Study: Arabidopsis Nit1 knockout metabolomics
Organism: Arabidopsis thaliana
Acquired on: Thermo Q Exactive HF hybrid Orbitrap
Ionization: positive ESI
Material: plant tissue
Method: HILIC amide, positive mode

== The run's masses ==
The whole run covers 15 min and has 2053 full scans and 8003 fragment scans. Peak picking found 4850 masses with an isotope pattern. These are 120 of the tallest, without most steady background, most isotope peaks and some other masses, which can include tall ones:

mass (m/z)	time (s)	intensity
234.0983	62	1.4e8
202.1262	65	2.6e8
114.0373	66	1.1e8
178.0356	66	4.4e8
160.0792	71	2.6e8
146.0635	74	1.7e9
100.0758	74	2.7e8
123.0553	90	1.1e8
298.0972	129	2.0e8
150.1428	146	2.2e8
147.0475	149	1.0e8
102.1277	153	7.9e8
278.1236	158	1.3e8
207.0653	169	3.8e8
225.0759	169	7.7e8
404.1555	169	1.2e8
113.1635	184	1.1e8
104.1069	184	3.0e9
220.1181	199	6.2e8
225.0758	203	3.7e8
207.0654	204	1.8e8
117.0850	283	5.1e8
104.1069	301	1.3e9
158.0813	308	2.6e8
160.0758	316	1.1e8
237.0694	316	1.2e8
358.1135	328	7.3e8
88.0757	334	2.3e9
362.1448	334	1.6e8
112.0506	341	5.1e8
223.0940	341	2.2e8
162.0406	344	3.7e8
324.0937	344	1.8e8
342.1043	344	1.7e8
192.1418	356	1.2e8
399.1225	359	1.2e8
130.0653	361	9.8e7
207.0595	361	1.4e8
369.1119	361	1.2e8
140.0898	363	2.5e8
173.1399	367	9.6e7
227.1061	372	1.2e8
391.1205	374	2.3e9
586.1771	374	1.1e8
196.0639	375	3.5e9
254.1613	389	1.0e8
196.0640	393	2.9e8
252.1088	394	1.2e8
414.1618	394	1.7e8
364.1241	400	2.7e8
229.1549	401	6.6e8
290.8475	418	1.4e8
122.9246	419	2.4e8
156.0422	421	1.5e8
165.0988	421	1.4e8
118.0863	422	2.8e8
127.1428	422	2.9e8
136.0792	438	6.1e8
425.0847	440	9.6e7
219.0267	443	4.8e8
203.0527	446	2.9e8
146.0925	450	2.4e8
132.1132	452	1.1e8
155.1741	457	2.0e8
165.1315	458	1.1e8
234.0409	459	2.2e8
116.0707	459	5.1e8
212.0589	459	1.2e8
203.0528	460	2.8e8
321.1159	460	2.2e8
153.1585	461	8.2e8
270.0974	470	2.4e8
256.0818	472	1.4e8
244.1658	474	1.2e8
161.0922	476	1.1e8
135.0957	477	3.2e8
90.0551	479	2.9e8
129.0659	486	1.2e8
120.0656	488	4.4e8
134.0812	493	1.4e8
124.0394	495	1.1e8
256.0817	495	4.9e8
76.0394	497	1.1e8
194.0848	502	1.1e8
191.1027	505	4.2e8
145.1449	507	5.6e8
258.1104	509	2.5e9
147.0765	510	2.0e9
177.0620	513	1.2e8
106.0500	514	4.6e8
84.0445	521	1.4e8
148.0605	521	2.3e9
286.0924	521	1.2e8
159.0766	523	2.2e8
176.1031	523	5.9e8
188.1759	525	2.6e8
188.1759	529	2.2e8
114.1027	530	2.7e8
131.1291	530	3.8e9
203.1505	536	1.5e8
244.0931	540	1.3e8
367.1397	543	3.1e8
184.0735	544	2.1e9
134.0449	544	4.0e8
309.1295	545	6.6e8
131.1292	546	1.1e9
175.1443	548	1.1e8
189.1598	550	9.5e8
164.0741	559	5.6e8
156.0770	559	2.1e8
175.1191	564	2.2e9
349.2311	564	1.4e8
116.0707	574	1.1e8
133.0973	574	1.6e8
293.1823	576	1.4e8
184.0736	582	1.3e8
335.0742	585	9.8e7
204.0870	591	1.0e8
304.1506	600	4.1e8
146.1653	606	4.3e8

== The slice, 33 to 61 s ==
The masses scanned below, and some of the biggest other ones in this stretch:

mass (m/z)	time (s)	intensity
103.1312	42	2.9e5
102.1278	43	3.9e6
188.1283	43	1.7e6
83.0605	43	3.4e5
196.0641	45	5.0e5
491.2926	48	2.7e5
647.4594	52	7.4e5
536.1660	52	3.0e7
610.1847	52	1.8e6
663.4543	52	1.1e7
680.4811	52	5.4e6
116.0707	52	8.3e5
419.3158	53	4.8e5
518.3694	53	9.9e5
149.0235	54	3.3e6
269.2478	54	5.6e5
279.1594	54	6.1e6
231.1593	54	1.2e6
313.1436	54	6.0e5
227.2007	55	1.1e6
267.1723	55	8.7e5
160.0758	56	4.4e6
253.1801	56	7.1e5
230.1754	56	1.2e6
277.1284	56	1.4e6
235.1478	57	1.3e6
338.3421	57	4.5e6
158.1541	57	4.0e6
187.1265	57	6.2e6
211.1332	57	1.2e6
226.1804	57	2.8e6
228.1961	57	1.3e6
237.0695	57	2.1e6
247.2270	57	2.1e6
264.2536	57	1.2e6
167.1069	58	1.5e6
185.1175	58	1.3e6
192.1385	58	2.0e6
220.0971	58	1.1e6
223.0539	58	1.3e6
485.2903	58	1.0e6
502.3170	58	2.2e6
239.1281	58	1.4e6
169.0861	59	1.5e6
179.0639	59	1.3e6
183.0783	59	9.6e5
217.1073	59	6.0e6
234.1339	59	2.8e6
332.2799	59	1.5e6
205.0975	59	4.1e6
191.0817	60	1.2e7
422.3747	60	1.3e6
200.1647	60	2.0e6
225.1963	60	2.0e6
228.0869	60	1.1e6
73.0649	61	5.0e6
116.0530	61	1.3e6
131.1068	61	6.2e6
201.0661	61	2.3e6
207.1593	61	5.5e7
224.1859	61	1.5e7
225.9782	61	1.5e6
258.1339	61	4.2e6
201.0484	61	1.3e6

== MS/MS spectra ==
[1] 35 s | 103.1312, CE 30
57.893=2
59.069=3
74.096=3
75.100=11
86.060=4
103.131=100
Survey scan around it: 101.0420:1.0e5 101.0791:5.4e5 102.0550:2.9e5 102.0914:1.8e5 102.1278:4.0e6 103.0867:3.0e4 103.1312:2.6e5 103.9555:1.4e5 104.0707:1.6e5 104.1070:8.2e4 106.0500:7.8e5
Losses from the precursor: C2H4 to 75.100. Composition C6H16N+; not identified further. What was isolated is the M+1 isotope of that ion.

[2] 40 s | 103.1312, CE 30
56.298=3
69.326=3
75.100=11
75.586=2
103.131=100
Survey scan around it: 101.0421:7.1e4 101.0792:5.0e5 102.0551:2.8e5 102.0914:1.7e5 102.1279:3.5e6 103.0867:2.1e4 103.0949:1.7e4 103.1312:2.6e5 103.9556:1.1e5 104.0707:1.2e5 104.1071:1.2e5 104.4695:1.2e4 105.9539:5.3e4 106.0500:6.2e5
Losses from the precursor: C2H4 to 75.100. Ion formula probably C6H16N+. What was isolated is the M+1 isotope of that ion.

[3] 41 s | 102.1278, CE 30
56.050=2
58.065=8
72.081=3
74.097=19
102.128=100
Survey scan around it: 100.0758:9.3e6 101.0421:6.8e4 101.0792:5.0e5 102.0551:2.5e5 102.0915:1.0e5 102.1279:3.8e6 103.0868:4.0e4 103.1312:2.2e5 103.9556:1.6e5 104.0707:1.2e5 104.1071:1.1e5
C6H16N+; most likely C6H15N as [M+H]+. No structure assigned. Likely class: Organonitrogen compounds.
Candidates for C6H15N [M+H]+, with the chance of each: Triethylamine, CCN(CC)CC, p=0.45 | other, p=0.55

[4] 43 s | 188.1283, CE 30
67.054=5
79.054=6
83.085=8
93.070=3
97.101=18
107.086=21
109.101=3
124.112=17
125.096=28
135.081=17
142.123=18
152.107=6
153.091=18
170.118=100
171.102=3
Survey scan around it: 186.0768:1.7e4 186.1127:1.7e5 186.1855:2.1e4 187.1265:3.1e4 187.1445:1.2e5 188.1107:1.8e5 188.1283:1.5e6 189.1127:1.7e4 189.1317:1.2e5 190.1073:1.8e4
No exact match. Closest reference: Azelaic acid, O=C(O)CCCCCCCC(=O)O ([M+H]+ 189.1121), shifted by -0.9840 (+HN -O). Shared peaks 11, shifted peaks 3. Ion C9H18NO3+, neutral C9H17NO3. Reads as O replaced by NH (such as acid to amide). The scaffold is a hypothesis.

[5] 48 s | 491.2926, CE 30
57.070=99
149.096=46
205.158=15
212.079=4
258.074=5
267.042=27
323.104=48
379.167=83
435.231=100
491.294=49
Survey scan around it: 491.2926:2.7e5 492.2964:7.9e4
C28H44O5P+; most likely C28H43O5P as [M+H]+. No structure assigned.

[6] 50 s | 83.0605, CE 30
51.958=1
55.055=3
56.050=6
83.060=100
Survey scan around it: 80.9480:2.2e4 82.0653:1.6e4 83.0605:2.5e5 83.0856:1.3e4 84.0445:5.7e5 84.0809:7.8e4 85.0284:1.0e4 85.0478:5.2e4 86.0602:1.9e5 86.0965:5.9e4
C4H7N2+; most likely C4H6N2 as [M+H]+. No structure assigned.
Candidates for C4H6N2 [M+H]+, with the chance of each: Fomepizole, Cc1cn[nH]c1, p=0.34 | 2-Methylimidazole, Cc1ncc[nH]1, p=0.05 | 1-Methylimidazole, Cn1ccnc1, p=0.04 | other, p=0.57

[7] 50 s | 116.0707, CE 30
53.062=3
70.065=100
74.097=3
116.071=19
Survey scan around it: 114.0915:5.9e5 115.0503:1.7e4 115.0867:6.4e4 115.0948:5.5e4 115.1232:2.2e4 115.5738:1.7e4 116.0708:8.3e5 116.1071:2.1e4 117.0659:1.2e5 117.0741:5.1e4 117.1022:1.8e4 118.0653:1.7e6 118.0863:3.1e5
Losses from the precursor: CH2O2 to 70.065. C5H10NO2+; most likely C5H9NO2 as [M+H]+. No structure assigned.
Candidates for C5H9NO2 [M+H]+, with the chance of each: Proline, O=C(O)C1CCCN1, p=0.36 | other, p=0.64

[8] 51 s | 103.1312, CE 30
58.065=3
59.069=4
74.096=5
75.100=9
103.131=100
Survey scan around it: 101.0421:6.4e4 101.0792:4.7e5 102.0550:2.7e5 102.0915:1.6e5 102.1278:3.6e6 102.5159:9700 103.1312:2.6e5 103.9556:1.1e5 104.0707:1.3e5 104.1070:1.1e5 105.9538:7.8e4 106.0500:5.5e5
Losses from the precursor: C2H4 to 75.100. Composition C6H16N+; not identified further. What was isolated is the M+1 isotope of that ion.

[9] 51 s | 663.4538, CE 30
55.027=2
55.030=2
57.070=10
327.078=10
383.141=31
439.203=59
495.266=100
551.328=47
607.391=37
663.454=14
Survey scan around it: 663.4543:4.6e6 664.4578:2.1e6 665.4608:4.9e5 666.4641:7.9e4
[M+H]+ of Tris(2,4-di-tert-butylphenyl)phosphate (C42H63O4P); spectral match. CC(C)(C)c1ccc(OP(=O)(Oc2ccc(C(C)(C)C)cc2C(C)(C)C)Oc2ccc(C(C)(C)C)cc2C(C)(C)C)c(C(C)(C)C)c1

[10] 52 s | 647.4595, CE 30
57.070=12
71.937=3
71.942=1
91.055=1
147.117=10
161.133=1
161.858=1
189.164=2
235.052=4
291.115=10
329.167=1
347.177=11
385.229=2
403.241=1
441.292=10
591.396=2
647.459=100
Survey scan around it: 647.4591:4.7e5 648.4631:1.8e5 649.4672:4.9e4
C42H64O3P+; most likely C42H63O3P as [M+H]+. No structure assigned. Likely class: Benzene and substituted derivatives.

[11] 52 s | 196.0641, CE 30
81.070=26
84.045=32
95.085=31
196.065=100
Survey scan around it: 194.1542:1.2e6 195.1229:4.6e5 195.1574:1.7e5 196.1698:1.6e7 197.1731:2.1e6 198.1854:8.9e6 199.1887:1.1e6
C6H14NO4S+; most likely C6H13NO4S as [M+H]+. No structure assigned. This scan alone may not settle the call. The spectrum may be mixed.
Candidates for C6H13NO4S [M+H]+, with the chance of each: MES, O=S(=O)(O)CCN1CCOCC1, p=0.10 | other, p=0.90

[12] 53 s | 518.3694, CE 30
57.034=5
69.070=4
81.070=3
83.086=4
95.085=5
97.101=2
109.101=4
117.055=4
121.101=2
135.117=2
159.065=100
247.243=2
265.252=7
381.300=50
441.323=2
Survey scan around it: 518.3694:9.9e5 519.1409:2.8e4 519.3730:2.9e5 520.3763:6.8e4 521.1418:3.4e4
Composition C27H52NO8+; not identified further.

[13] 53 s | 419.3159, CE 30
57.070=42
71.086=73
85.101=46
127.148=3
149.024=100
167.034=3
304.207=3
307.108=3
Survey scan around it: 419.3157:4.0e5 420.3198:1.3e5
Level 4: C26H42O4 | [M+H]+.

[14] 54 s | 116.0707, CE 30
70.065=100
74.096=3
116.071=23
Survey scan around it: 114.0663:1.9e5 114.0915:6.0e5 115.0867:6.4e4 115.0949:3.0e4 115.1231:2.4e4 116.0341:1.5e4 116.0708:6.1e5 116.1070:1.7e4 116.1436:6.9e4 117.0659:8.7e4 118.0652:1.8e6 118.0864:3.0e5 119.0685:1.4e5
Losses from the precursor: CH2O2 to 70.065. C5H10NO2+; most likely C5H9NO2 as [M+H]+. No structure assigned. Likely class: Carboxylic acids and derivatives.
Candidates for C5H9NO2 [M+H]+, with the chance of each: Proline, O=C(O)C1CCCN1, p=0.36 | Allylglycine, C=CCC(N)C(=O)O, p=0.03 | other, p=0.61

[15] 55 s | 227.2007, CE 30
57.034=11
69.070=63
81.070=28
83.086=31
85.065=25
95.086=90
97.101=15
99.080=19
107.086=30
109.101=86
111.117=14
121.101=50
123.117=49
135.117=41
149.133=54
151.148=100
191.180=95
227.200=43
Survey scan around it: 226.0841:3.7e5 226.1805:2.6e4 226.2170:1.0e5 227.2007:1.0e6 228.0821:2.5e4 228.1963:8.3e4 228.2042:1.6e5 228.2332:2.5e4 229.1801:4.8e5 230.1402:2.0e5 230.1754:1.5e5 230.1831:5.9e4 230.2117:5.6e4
Composition C14H27O2+; not identified further.

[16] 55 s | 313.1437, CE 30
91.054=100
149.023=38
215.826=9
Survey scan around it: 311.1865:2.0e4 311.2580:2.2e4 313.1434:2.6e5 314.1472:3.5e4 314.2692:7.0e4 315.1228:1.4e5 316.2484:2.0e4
Benzyl butyl phthalate, CCCCOC(=O)c1ccccc1C(=O)OCc1ccccc1 or a close isomer (C19H20O4, [M+H]+). Likely class: Benzene and substituted derivatives.

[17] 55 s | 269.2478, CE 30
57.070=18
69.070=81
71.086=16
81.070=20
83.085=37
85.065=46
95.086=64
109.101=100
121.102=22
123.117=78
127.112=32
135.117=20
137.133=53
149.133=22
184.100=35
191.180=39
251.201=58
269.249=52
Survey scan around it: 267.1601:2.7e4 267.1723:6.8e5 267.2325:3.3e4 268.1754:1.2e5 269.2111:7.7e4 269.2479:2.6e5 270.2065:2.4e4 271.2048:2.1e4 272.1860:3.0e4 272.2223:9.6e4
C17H33O2+; most likely C17H32O2 as [M+H]+. No structure assigned.
Candidates for C17H32O2 [M+H]+, with the chance of each: CC(O)CC1C(C)(O)CCC2C(C)(C)CCCC21C, p=0.16 | other, p=0.84

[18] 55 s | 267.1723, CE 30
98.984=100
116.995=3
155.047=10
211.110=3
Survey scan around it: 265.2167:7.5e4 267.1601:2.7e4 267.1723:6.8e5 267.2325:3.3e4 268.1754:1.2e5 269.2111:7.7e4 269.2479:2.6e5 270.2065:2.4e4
[M+H]+ of C12H27O4P: Tributyl phosphate, CCCCOP(=O)(OCCCC)OCCCC. Likely class: Organic phosphoric acids and derivatives.
Candidates for C12H27O4P [M+H]+, with the chance of each: Tributyl phosphate, CCCCOP(=O)(OCCCC)OCCCC, p=0.92 | other, p=0.08

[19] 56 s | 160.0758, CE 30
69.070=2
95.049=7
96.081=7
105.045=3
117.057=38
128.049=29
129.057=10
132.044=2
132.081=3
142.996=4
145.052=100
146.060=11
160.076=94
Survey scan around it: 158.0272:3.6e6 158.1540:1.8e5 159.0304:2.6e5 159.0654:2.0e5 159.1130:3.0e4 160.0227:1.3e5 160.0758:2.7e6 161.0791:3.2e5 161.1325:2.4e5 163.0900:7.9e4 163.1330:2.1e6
Composition C10H10NO+; not identified further.

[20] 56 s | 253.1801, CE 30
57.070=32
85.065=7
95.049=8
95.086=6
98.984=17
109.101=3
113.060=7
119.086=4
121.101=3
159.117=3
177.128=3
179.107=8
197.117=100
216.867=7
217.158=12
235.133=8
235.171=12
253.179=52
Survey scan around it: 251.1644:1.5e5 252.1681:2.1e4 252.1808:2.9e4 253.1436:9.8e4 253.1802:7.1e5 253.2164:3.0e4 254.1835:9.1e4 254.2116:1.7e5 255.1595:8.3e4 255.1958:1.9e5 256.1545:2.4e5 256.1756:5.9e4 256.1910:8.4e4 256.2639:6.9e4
Composition C15H25O3+; not identified further.

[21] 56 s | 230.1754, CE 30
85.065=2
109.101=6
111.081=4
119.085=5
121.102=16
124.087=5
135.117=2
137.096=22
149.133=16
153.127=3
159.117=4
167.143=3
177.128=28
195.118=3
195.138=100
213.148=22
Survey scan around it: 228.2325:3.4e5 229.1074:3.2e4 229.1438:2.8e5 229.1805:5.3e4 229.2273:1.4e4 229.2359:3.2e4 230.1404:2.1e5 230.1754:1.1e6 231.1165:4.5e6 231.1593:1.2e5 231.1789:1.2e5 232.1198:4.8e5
C12H24NO3+; most likely C12H20O3 as [M+NH4]+. No structure assigned. Likely class: Lactones.

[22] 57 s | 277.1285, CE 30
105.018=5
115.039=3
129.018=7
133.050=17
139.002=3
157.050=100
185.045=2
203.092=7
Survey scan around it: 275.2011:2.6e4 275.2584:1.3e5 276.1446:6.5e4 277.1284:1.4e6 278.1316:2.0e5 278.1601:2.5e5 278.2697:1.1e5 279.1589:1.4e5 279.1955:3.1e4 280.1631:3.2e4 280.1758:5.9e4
Level 2: Triethyl citrate | C12H20O7 | [M+H]+ | O=C(OCC)C(O)(CC(=O)OCC)CC(=O)OCC. Belongs to Carboxylic acids and derivatives.

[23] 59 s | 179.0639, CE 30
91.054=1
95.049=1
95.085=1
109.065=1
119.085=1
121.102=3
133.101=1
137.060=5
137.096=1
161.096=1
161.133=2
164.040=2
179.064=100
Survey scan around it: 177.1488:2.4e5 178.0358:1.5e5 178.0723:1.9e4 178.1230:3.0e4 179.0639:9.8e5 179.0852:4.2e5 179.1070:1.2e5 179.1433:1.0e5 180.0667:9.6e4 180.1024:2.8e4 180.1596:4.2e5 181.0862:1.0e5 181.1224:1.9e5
Low-mass fragments fit 119.085 C9H11+, 91.054 C7H7+. Formula: undetermined. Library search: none.

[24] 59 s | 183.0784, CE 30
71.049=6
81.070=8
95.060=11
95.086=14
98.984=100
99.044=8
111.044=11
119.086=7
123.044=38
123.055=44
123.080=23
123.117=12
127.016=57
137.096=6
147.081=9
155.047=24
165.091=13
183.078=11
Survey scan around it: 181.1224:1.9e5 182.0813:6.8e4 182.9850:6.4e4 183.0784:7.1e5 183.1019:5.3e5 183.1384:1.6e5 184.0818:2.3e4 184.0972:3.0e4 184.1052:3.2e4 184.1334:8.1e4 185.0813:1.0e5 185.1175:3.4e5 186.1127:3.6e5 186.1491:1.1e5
Losses from the precursor: C4H8 to 127.016. [M+H]+ of C6H15O4P; best candidate, uncertain: Triethyl phosphate, CCOP(=O)(OCC)OCC. The spectrum may be mixed.
Candidates for C6H15O4P [M+H]+, with the chance of each: Triethyl phosphate, CCOP(=O)(OCC)OCC, p=0.65 | other, p=0.35

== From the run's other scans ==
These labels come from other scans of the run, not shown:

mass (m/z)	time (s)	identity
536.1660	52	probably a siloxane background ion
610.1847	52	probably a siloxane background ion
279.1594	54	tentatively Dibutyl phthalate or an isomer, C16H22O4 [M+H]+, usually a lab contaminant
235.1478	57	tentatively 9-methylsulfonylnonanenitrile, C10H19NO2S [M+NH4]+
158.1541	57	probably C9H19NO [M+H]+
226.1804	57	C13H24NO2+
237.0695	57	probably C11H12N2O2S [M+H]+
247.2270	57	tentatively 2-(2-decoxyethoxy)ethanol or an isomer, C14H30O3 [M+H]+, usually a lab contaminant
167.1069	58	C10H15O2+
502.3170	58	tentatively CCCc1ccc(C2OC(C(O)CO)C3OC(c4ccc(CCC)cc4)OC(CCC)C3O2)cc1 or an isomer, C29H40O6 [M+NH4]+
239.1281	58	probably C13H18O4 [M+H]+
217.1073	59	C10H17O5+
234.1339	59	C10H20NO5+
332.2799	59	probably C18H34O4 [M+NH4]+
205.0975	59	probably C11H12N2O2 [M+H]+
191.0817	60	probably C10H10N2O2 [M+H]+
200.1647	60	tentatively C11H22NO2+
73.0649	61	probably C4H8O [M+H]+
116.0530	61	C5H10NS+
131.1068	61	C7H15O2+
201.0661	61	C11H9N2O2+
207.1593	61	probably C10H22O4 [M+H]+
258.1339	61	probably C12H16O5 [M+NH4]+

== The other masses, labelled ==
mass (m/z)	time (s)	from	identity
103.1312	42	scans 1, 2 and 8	perhaps an isotope peak of C6H16N+
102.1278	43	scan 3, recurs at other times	probably C6H15N [M+H]+ (perhaps background, or a peak's tail)
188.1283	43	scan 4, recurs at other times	probably C9H17NO3 [M+H]+ (perhaps background, or a peak's tail)
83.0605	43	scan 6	probably C4H6N2 [M+H]+
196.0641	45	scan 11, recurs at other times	probably C6H13NO4S [M+H]+ (the spectrum may be mixed) (perhaps background, or a peak's tail)
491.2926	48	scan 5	probably C28H43O5P [M+H]+
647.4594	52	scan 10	probably C42H63O3P [M+H]+
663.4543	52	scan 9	putatively Tris(2,4-di-tert-butylphenyl)phosphate, C42H63O4P [M+H]+, usually a lab contaminant
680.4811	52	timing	probably [M+NH4]+ of the molecule that gives 663.4543 (putatively Tris(2,4-di-tert-butylphenyl)phosphate), usually a lab contaminant
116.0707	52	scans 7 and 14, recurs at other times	probably C5H9NO2 [M+H]+ (perhaps background, or a peak's tail)
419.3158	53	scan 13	probably C26H42O4 [M+H]+
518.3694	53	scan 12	C27H52NO8+
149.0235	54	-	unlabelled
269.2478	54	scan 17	probably C17H32O2 [M+H]+
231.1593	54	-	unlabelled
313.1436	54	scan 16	Benzyl butyl phthalate or an isomer, C19H20O4 [M+H]+, usually a lab contaminant
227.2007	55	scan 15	C14H27O2+
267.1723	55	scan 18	Tributyl phosphate, C12H27O4P [M+H]+, usually a lab contaminant
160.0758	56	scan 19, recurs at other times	C10H10NO+ (perhaps background, or a peak's tail)
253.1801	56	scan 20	C15H25O3+
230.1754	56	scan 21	probably C12H20O3 [M+NH4]+
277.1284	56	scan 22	putatively Triethyl citrate, C12H20O7 [M+H]+, usually a lab contaminant
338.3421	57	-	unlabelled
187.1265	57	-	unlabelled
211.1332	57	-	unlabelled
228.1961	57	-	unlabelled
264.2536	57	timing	probably [M+NH4]+ of the molecule that gives 247.2270 (tentatively 2-(2-decoxyethoxy)ethanol or an isomer), usually a lab contaminant
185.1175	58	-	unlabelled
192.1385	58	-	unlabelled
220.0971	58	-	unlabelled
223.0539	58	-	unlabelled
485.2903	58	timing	probably [M+H]+ of the molecule that gives 502.3170 (C29H40O6)
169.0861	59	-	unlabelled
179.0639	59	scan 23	unlabelled
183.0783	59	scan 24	tentatively Triethyl phosphate, C6H15O4P [M+H]+ (the spectrum may be mixed), usually a lab contaminant
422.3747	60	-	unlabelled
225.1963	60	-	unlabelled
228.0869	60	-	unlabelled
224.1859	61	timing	probably [M+NH4]+ of the molecule that gives 207.1593 (C10H22O4)
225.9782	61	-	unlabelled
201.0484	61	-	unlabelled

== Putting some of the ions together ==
- At 52 s, 2 masses probably come from one molecule, putatively Tris(2,4-di-tert-butylphenyl)phosphate (C42H63O4P), usually a lab contaminant: 663.4543 [M+H]+ and 680.4811 [M+NH4]+.
- At 57 s, 2 masses probably come from one molecule, tentatively 2-(2-decoxyethoxy)ethanol or an isomer (C14H30O3), usually a lab contaminant: 247.2270 [M+H]+ and 264.2536 [M+NH4]+.
- At 58 s, 2 masses probably come from one molecule, tentatively CCCc1ccc(C2OC(C(O)CO)C3OC(c4ccc(CCC)cc4)OC(CCC)C3O2)cc1 or an isomer (C29H40O6): 502.3170 [M+NH4]+ and 485.2903 [M+H]+.
- At 61 s, 2 masses probably come from one molecule, C10H22O4: 207.1593 [M+H]+ and 224.1859 [M+NH4]+.